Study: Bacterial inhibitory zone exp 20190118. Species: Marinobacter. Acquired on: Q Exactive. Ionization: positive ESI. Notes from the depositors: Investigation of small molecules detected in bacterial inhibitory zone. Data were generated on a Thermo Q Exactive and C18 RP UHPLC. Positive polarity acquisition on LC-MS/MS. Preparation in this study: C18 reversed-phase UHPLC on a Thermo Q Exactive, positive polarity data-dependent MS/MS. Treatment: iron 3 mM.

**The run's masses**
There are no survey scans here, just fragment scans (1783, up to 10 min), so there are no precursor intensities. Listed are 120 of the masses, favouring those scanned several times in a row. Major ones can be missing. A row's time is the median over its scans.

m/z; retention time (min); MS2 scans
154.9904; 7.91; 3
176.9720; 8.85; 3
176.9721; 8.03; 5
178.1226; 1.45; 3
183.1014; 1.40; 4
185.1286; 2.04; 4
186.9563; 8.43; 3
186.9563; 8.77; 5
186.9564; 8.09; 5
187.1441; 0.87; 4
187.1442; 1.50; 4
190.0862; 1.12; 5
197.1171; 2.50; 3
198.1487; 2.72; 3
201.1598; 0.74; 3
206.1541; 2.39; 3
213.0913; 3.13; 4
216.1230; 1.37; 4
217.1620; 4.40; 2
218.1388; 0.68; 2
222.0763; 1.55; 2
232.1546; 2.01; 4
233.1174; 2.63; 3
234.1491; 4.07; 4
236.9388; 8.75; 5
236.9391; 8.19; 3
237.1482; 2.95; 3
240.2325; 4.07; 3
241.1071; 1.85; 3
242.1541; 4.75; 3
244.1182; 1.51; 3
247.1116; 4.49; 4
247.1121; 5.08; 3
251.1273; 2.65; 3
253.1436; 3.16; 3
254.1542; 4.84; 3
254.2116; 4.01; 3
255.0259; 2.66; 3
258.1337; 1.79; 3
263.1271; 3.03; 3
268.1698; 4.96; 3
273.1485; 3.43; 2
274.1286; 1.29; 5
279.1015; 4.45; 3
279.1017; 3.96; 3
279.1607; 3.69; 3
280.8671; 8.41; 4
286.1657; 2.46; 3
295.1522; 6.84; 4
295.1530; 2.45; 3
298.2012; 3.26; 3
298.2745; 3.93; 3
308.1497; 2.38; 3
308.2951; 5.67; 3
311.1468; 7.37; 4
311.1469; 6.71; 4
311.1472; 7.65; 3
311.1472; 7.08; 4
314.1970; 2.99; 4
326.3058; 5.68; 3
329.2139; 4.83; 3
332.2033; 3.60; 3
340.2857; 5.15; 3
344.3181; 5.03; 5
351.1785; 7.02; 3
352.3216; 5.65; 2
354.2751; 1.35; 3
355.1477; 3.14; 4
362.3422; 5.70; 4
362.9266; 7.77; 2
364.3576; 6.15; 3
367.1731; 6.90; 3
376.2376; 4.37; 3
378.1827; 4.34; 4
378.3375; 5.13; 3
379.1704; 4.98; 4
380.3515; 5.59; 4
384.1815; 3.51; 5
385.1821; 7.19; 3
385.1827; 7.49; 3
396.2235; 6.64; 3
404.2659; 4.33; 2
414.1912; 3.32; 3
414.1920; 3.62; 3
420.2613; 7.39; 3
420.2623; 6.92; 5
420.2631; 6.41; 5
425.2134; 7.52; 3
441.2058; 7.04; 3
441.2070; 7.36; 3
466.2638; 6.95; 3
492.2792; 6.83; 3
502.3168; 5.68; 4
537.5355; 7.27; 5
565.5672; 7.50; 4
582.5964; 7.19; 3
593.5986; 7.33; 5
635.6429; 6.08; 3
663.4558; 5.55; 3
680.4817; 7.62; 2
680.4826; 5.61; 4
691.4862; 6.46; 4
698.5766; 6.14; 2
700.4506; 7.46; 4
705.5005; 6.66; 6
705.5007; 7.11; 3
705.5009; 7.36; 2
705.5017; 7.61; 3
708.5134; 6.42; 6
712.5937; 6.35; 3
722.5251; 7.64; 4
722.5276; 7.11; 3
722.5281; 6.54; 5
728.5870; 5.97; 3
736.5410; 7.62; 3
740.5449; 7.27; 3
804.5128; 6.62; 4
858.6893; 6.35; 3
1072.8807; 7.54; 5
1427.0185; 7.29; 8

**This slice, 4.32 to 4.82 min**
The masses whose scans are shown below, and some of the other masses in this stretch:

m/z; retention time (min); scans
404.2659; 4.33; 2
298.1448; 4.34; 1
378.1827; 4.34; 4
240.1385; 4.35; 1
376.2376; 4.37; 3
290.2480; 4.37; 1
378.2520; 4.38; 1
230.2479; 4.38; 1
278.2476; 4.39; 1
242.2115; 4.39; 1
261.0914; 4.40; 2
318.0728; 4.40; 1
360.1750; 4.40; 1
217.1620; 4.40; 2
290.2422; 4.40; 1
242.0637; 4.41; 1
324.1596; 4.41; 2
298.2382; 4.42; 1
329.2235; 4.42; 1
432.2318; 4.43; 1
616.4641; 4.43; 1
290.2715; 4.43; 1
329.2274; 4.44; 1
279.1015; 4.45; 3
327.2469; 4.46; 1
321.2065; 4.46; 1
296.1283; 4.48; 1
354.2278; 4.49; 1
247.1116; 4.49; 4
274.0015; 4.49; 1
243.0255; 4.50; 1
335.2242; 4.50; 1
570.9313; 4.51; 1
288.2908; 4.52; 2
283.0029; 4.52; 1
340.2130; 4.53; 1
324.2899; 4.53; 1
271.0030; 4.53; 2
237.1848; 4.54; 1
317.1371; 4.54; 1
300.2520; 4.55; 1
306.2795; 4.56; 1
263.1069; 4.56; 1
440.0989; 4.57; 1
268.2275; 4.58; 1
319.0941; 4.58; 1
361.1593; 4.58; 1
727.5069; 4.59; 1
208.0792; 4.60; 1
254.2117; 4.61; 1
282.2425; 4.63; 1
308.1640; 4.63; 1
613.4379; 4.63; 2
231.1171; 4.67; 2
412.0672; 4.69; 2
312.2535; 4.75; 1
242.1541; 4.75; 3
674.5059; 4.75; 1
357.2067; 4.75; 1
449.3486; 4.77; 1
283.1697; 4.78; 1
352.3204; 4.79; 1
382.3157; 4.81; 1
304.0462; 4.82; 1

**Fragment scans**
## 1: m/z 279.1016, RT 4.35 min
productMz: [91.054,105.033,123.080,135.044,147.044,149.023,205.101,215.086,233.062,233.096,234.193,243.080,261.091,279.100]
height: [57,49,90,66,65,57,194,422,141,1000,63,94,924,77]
The ion is C18H15O3+. (p = 1.00).
Peaks: 279.100 = C18H15O3+ precursor | 261.091 = C18H13O2+ loss of H2O | 243.080 = C18H11O+ loss of 2 H2O | 233.096 = C17H13O+ loss of CH2O2 | 233.062 = C16H9O2+ loss of C2H6O | 215.086 = C17H11+ loss of CH2O2 + H2O | 205.101 = C16H13+ loss of C2H2O3 | 149.023 = C8H5O3+ | 147.044 = C9H7O2+ | 135.044 = C8H7O2+ | 105.033 = C7H5O+ | 91.054 = C7H7+

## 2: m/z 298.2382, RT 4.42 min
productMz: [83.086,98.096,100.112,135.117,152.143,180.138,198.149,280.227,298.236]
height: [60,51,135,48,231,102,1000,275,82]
C17H32NO3+; most likely C17H31NO3 as [M+H]+. No structure assigned. (p = 0.97). Class: Fatty Acyls.
Candidates for C17H31NO3 [M+H]+, with the chance of each: O=C(O)CCCCCCCCCC(=O)NC1CCCCC1 (in silico) (0.16) | CC(C)CCC(C(=O)O)C(C)CC(=O)NC1CCCCC1 (0.07) | 2-[4-(cyclohexylamino)-4-oxobutan-2-yl]heptanoic acid, CCCCCC(C(=O)O)C(C)CC(=O)NC1CCCCC1 (0.05) | something else (0.72)
Peaks: 298.236 = C17H32NO3+ precursor | 280.227 = C17H30NO2+ loss of H2O | 198.149 = C11H20NO2+ | 180.138 = C11H18NO+ | 152.143 = C10H18N+ | 135.117 = C10H15+ | 100.112 = C6H14N+ | 98.096 = C6H12N+ | 83.086 = C6H11+

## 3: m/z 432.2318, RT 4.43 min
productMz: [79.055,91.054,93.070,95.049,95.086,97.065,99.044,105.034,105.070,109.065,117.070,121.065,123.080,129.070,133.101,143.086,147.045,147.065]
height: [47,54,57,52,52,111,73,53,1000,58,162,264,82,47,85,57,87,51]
By mass alone: 143.086 C11H11+, 133.101 C10H13+, 117.070 C9H9+, 105.070 C8H9+, 95.086 C7H11+, 93.070 C7H9+, 91.054 C7H7+. Candidate ion formulas, none certain: C23H34N3O3S+, score 0.15. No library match.

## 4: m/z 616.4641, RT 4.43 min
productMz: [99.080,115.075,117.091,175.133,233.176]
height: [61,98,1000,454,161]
PPG (10), CC(O)COC(C)COC(C)COC(C)COC(C)COC(C)COC(C)COC(C)COC(C)COC(C)CO or a close isomer (C30H62O11, [M+NH4]+). (p = 0.95). Class: Organooxygen compounds.
Candidates for C30H62O11 [M+NH4]+, with the chance of each: PPG (10), CC(O)COC(C)COC(C)COC(C)COC(C)COC(C)COC(C)COC(C)COC(C)COC(C)CO (0.48) | CC(O)COC(C)COC(C)COC(C)COC(C)COCC(C)OCC(C)OCC(C)OCC(C)OCC(C)O (0.10) | something else (0.42)
Peaks: 233.176 = C12H25O4+ | 175.133 = C9H19O3+ | 117.091 = C6H13O2+ | 115.075 = C6H11O2+ | 99.080 = C6H11O+

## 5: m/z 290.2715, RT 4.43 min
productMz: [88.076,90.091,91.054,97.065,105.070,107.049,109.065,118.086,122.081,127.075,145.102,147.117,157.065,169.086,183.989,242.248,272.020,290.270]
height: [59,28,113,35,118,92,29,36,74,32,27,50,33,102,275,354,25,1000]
Ion formula probably C16H36NO3+. This scan alone may not settle the call. (p = 0.72).
Peaks: 290.270 = C16H36NO3+ precursor | 242.248 = C15H32NO+ loss of CH4O2 | 147.117 = C11H15+ | 127.075 = C7H11O2+ | 122.081 = C4H12NO3+ | 118.086 = C5H12NO2+ | 109.065 = C7H9O+ | 105.070 = C8H9+ | 97.065 = C6H9O+ | 91.054 = C7H7+ | 90.091 = C4H12NO+ | 88.076 = C4H10NO+

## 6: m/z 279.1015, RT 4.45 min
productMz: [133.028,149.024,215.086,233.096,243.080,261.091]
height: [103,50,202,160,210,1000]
The ion is C18H15O3+. (p = 1.00).
Peaks: 261.091 = C18H13O2+ loss of H2O | 243.080 = C18H11O+ loss of 2 H2O | 233.096 = C17H13O+ loss of CH2O2 | 215.086 = C17H11+ loss of CH2O2 + H2O | 149.024 = C8H5O3+ | 133.028 = C8H5O2+

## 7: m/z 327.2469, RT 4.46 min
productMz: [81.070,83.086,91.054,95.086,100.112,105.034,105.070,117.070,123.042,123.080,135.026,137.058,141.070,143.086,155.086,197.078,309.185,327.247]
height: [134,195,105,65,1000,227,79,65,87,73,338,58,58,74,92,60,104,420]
By mass alone: 117.070 C9H9+, 105.070 C8H9+, 100.112 C6H14N+, 95.086 C7H11+, 91.054 C7H7+, 83.086 C6H11+, 81.070 C6H9+. Candidate ion formulas, none certain: C18H35N2OS+, score 0.25. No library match.

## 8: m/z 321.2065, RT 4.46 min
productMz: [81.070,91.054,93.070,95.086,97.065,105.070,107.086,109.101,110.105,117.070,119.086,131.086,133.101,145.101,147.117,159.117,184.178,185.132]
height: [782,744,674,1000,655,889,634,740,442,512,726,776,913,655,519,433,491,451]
C19H29O4+; most likely C19H28O4 as [M+H]+. No structure assigned. (p = 0.95).
Peaks: 185.132 = C14H17+ | 159.117 = C12H15+ | 147.117 = C11H15+ | 145.101 = C11H13+ | 133.101 = C10H13+ | 131.086 = C10H11+ | 119.086 = C9H11+ | 117.070 = C9H9+ | 109.101 = C8H13+ | 107.086 = C8H11+ | 105.070 = C8H9+ | 97.065 = C6H9O+ | 95.086 = C7H11+ | 93.070 = C7H9+ | 91.054 = C7H7+ | 81.070 = C6H9+

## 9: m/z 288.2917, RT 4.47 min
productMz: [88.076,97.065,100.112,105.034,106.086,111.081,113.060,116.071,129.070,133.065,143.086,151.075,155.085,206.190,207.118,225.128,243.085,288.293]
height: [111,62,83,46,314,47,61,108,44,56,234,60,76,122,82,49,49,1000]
By mass alone: 106.086 C4H12NO2+, 100.112 C6H14N+, 88.076 C4H10NO+. Formula: undetermined. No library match.

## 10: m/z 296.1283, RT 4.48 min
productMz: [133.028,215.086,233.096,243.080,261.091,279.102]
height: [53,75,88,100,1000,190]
C18H18NO3+; most likely C18H14O3 as [M+NH4]+. No structure assigned. (p = 0.98).
Candidates for C18H14O3 [M+NH4]+, with the chance of each: O=C1OC(C2CCc3ccccc3C2=O)c2ccccc21 (0.17) | Cc1cccc2c1C(=O)C(C1OC(=O)c3ccccc31)C2 (0.04) | something else (0.79)
Peaks: 279.102 = C18H15O3+ loss of NH3 | 261.091 = C18H13O2+ loss of H2O + NH3 | 243.080 = C18H11O+ loss of 2 H2O + NH3 | 233.096 = C17H13O+ loss of CH5NO2 | 215.086 = C17H11+ | 133.028 = C8H5O2+

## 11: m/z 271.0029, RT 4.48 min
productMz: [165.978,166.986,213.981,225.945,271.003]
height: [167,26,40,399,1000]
Likely inorganic or metal-containing ion. (p = 0.80)

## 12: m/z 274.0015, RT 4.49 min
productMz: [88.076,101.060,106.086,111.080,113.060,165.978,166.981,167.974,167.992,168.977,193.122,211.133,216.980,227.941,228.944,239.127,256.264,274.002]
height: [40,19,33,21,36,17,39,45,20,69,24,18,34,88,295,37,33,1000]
Neutral losses: C2H7N to 228.944. Formula: undetermined. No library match.

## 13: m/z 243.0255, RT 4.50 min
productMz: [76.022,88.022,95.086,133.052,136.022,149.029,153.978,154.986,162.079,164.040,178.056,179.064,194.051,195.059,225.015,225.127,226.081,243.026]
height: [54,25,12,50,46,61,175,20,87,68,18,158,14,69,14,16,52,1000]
C9H11N2O2S2+; most likely C9H10N2O2S2 as [M+H]+. No structure assigned. (p = 0.84).
Peaks: 243.026 = C9H11N2O2S2+ precursor | 225.015 = C9H9N2OS2+ loss of H2O | 195.059 = C9H11N2OS+ loss of OS | 179.064 = C9H11N2S+ loss of O2S | 178.056 = C9H10N2S+• | 164.040 = C8H8N2S+• | 162.079 = C9H10N2O+• | 154.986 = C6H5NS2+• | 153.978 = C6H4NS2+ loss of C3H7NO2 | 149.029 = C8H7NS+• | 136.022 = C7H6NS+ | 133.052 = C8H7NO+• | 95.086 = C7H11+ | 88.022 = C3H6NS+ | 76.022 = C2H6NS+

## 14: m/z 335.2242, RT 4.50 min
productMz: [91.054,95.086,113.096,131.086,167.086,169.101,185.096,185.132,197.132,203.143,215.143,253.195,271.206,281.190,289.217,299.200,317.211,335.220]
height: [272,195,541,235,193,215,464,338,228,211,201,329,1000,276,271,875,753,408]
The ion is C20H31O4+. (p = 1.00).
Peaks: 335.220 = C20H31O4+ precursor | 317.211 = C20H29O3+ loss of H2O | 299.200 = C20H27O2+ loss of 2 H2O | 289.217 = C19H29O2+ loss of CH2O2 | 281.190 = C20H25O+ loss of 3 H2O | 271.206 = C19H27O+ loss of CH2O2 + H2O | 253.195 = C19H25+ | 215.143 = C15H19O+ | 203.143 = C14H19O+ | 185.132 = C14H17+ | 169.101 = C13H13+ | 167.086 = C13H11+ | 131.086 = C10H11+ | 113.096 = C7H13O+ | 95.086 = C7H11+ | 91.054 = C7H7+

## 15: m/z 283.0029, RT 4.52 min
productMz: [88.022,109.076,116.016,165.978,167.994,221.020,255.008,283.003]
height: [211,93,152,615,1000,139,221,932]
C11H11N2OS3+; most likely C11H10N2OS3 as [M+H]+. No structure assigned. (p = 0.99). Class: Benzothiazoles.
Candidates for C11H10N2OS3 [M+H]+, with the chance of each: O=C1SCCC1NSc1nc2ccccc2s1 (in silico) (0.10) | something else (0.90)
Peaks: 283.003 = C11H11N2OS3+ precursor | 255.008 = C10H11N2S3+ loss of CO | 221.020 = C10H9N2S2+ loss of CH2OS | 167.994 = C7H6NS2+ | 165.978 = C7H4NS2+ | 116.016 = C4H6NOS+ | 88.022 = C3H6NS+

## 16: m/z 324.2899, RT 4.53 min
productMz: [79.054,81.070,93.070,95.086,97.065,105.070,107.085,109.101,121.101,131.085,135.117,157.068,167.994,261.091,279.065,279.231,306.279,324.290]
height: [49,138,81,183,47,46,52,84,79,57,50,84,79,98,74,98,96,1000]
The ion is C20H38NO2+. (p = 0.98).
Peaks: 324.290 = C20H38NO2+ precursor | 306.279 = C20H36NO+ loss of H2O | 279.231 = C18H31O2+ loss of C2H7N | 135.117 = C10H15+ | 131.085 = C10H11+ | 121.101 = C9H13+ | 109.101 = C8H13+ | 107.085 = C8H11+ | 105.070 = C8H9+ | 97.065 = C6H9O+ | 95.086 = C7H11+ | 93.070 = C7H9+ | 81.070 = C6H9+ | 79.054 = C6H7+

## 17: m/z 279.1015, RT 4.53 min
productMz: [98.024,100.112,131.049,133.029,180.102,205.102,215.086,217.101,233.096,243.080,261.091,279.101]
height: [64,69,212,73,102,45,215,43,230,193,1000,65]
Elutes with scan 10, and the two masses fit one molecule, C18H14O3, as [M+NH4]+ there and [M+H]+ here. The ion is then C18H15O3+.
Peaks: 279.101 = C18H15O3+ precursor | 261.091 = C18H13O2+ loss of H2O | 243.080 = C18H11O+ loss of 2 H2O | 233.096 = C17H13O+ loss of CH2O2 | 217.101 = C17H13+ loss of CH2O3 | 215.086 = C17H11+ loss of CH2O2 + H2O | 205.102 = C16H13+ loss of C2H2O3 | 133.029 = C8H5O2+ | 131.049 = C9H7O+

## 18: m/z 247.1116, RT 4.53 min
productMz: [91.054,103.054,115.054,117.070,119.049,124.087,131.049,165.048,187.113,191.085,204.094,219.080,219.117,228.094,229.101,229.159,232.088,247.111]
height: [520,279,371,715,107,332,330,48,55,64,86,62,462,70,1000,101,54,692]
C18H15O+; most likely C18H14O as [M+H]+. No structure assigned. (p = 0.85).
Peaks: 247.111 = C18H15O+ precursor | 229.101 = C18H13+ loss of H2O | 219.117 = C17H15+ loss of CO | 219.080 = C16H11O+ loss of C2H4 | 191.085 = C15H11+ loss of C3H4O | 131.049 = C9H7O+ | 119.049 = C8H7O+ | 117.070 = C9H9+ | 115.054 = C9H7+ | 103.054 = C8H7+ | 91.054 = C7H7+

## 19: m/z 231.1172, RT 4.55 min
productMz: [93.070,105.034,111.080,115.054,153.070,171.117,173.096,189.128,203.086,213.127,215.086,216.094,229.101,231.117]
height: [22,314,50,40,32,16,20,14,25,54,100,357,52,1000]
The ion is C18H15+. (p = 0.91).
Peaks: 231.117 = C18H15+ precursor | 216.094 = C17H12+• | 215.086 = C17H11+ loss of CH4 | 203.086 = C16H11+ loss of C2H4 | 153.070 = C12H9+ loss of C6H6 | 115.054 = C9H7+ | 93.070 = C7H9+

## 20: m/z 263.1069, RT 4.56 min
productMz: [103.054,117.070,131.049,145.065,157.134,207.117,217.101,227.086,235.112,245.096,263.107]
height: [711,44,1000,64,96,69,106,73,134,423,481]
The ion is C18H15O2+. (p = 1.00).
Peaks: 263.107 = C18H15O2+ precursor | 245.096 = C18H13O+ loss of H2O | 235.112 = C17H15O+ loss of CO | 227.086 = C18H11+ loss of 2 H2O | 217.101 = C17H13+ loss of CH2O2 | 207.117 = C16H15+ loss of C2O2 | 145.065 = C10H9O+ | 131.049 = C9H7O+ | 117.070 = C9H9+ | 103.054 = C8H7+

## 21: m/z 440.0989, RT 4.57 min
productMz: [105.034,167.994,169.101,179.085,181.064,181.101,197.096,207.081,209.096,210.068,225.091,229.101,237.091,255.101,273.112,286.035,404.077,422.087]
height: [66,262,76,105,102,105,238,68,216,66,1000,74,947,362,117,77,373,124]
C23H22NO4S2+; most likely C23H21NO4S2 as [M+H]+. No structure assigned. (p = 0.82).
Peaks: 422.087 = C23H20NO3S2+ loss of H2O | 404.077 = C23H18NO2S2+ loss of 2 H2O | 286.035 = C15H12NOS2+ | 273.112 = C16H17O4+ | 255.101 = C16H15O3+ | 237.091 = C16H13O2+ | 229.101 = C18H13+ | 225.091 = C15H13O2+ | 209.096 = C15H13O+ | 207.081 = C15H11O+ | 197.096 = C14H13O+ | 181.101 = C14H13+ | 181.064 = C13H9O+ | 179.085 = C14H11+ | 169.101 = C13H13+ | 167.994 = C7H6NS2+ | 105.034 = C7H5O+

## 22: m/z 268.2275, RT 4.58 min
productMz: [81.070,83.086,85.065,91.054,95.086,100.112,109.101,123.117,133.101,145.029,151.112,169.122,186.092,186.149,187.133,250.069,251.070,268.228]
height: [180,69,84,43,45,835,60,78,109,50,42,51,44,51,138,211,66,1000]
The ion is C16H30NO2+. (p = 1.00).
Peaks: 268.228 = C16H30NO2+ precursor | 186.149 = C10H20NO2+ loss of C6H10 | 169.122 = C10H17O2+ loss of C6H13N | 151.112 = C10H15O+ | 133.101 = C10H13+ | 123.117 = C9H15+ | 109.101 = C8H13+ | 100.112 = C6H14N+ | 95.086 = C7H11+ | 91.054 = C7H7+ | 85.065 = C5H9O+ | 83.086 = C6H11+ | 81.070 = C6H9+

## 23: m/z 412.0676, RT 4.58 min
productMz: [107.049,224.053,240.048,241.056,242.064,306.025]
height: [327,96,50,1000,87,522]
Ion formula probably C21H18NO4S2+. (p = 0.62).
Peaks: 306.025 = C14H12NO3S2+ | 242.064 = C14H12NOS+ | 241.056 = C14H11NOS+• | 240.048 = C14H10NOS+ | 224.053 = C14H10NS+ | 107.049 = C7H7O+

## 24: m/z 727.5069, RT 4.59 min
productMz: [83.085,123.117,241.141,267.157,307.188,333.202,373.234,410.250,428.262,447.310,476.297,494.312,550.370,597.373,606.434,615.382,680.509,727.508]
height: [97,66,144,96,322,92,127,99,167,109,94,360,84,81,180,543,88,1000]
By mass alone: 123.117 C9H15+, 83.085 C6H11+. Formula: undetermined. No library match.

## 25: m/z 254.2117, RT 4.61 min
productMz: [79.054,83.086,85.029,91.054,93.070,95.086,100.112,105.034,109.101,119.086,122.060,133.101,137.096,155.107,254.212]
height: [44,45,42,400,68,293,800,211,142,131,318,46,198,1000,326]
The ion is C15H28NO2+. (p = 0.99).
Peaks: 254.212 = C15H28NO2+ precursor | 155.107 = C9H15O2+ loss of C6H13N | 137.096 = C9H13O+ | 133.101 = C10H13+ | 122.060 = C7H8NO+ | 119.086 = C9H11+ | 109.101 = C8H13+ | 105.034 = C7H5O+ | 100.112 = C6H14N+ | 95.086 = C7H11+ | 93.070 = C7H9+ | 91.054 = C7H7+ | 85.029 = C4H5O2+ | 83.086 = C6H11+ | 79.054 = C6H7+

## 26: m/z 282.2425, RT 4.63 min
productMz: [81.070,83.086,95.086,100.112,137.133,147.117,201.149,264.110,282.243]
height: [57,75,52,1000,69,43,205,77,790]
Ion formula probably C17H32NO2+. (p = 0.85).
Peaks: 282.243 = C17H32NO2+ precursor | 147.117 = C11H15+ | 137.133 = C10H17+ | 100.112 = C6H14N+ | 95.086 = C7H11+ | 83.086 = C6H11+ | 81.070 = C6H9+

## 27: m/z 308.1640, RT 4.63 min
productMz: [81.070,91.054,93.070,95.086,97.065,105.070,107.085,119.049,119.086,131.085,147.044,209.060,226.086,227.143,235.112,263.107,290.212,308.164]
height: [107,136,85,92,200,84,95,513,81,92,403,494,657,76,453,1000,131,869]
The ion is C20H22NO2+. (p = 0.94).
Peaks: 308.164 = C20H22NO2+ precursor | 263.107 = C18H15O2+ loss of C2H7N | 235.112 = C17H15O+ loss of C3H7NO | 227.143 = C16H19O+ loss of C4H3NO | 226.086 = C14H12NO2+ loss of C6H10 | 209.060 = C14H9O2+ loss of C6H13N | 147.044 = C9H7O2+ | 131.085 = C10H11+ | 119.086 = C9H11+ | 119.049 = C8H7O+ | 107.085 = C8H11+ | 105.070 = C8H9+ | 97.065 = C6H9O+ | 95.086 = C7H11+ | 93.070 = C7H9+ | 91.054 = C7H7+ | 81.070 = C6H9+

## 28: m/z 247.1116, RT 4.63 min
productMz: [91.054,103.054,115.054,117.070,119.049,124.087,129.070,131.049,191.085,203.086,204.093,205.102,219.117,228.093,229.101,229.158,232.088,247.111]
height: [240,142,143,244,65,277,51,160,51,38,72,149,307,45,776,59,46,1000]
C18H15O+; most likely C18H14O as [M+H]+. No structure assigned. (p = 0.85).
Peaks: 247.111 = C18H15O+ precursor | 229.101 = C18H13+ loss of H2O | 219.117 = C17H15+ loss of CO | 205.102 = C16H13+ loss of C2H2O | 203.086 = C16H11+ loss of C2H4O | 191.085 = C15H11+ loss of C3H4O | 131.049 = C9H7O+ | 129.070 = C10H9+ | 119.049 = C8H7O+ | 117.070 = C9H9+ | 115.054 = C9H7+ | 103.054 = C8H7+ | 91.054 = C7H7+

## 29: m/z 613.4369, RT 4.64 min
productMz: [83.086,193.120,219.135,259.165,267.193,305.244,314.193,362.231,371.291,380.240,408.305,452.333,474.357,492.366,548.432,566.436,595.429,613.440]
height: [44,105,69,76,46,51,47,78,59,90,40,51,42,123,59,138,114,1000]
Neutral losses: H2O to 595.429. By mass alone: 83.086 C6H11+. Formula: undetermined. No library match.

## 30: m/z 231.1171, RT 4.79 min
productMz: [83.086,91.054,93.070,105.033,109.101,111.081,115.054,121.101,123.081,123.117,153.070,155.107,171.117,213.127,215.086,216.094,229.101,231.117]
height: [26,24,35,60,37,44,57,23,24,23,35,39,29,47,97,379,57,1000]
The ion is C18H15+. (p = 0.91).
Peaks: 231.117 = C18H15+ precursor | 216.094 = C17H12+• | 215.086 = C17H11+ loss of CH4 | 153.070 = C12H9+ loss of C6H6 | 115.054 = C9H7+ | 93.070 = C7H9+ | 91.054 = C7H7+

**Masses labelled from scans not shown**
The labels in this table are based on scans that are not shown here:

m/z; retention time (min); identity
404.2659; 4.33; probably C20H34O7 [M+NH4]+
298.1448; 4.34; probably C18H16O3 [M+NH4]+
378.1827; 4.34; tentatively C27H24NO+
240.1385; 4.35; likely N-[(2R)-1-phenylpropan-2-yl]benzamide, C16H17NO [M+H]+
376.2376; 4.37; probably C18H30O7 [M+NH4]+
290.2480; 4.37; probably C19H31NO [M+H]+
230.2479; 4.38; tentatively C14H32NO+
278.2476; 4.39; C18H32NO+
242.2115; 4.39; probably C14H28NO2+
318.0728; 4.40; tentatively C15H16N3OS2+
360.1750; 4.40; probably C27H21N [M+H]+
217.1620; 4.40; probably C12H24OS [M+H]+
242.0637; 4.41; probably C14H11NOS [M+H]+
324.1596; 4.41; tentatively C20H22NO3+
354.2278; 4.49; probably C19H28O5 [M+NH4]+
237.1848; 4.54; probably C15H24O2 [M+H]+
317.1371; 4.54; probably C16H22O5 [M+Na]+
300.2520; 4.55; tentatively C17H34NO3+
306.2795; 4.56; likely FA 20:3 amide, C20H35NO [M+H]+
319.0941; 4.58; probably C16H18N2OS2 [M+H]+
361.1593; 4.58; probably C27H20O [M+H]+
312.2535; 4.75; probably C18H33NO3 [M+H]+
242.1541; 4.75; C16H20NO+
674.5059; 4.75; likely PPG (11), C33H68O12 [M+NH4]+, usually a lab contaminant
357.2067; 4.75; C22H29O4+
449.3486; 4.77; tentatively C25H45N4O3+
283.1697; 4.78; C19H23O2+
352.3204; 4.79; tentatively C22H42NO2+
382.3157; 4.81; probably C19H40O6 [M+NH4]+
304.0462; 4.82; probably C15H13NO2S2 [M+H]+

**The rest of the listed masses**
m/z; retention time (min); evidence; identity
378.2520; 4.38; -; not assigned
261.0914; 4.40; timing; probably [M+H-H2O]+ of the molecule that gives 279.1015 (C18H14O3)
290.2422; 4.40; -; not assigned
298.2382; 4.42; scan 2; probably C17H31NO3 [M+H]+
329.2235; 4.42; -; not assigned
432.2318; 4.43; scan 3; not assigned
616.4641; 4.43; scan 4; PPG (10) or an isomer, C30H62O11 [M+NH4]+, usually a lab contaminant
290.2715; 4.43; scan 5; tentatively C16H36NO3+
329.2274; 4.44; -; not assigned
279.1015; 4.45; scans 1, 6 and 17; probably C18H14O3 [M+H]+
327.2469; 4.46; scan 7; not assigned
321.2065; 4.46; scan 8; probably C19H28O4 [M+H]+
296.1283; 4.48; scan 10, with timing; probably [M+NH4]+ of the molecule that gives 279.1015 (C18H14O3)
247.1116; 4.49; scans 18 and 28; probably C18H14O [M+H]+
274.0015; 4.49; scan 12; not assigned
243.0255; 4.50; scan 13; probably C9H10N2O2S2 [M+H]+
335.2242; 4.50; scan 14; C20H31O4+
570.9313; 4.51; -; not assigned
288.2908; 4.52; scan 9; not assigned
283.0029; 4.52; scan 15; probably C11H10N2OS3 [M+H]+
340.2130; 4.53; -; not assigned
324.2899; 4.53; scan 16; C20H38NO2+
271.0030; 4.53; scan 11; probably an inorganic or metal-containing ion
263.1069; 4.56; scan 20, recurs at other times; C18H15O2+ (perhaps background, or a peak's tail)
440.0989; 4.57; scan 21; probably C23H21NO4S2 [M+H]+
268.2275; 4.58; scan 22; C16H30NO2+
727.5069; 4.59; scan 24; not assigned
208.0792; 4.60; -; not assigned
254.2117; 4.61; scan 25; C15H28NO2+
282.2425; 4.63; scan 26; tentatively C17H32NO2+
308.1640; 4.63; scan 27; C20H22NO2+
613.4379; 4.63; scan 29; not assigned
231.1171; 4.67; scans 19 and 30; C18H15+
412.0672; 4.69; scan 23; tentatively C21H18NO4S2+

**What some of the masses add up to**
- At 4.45 min, 3 masses probably come from one molecule, C18H14O3: 279.1015 [M+H]+, 296.1283 [M+NH4]+ and 261.0914 [M+H-H2O]+.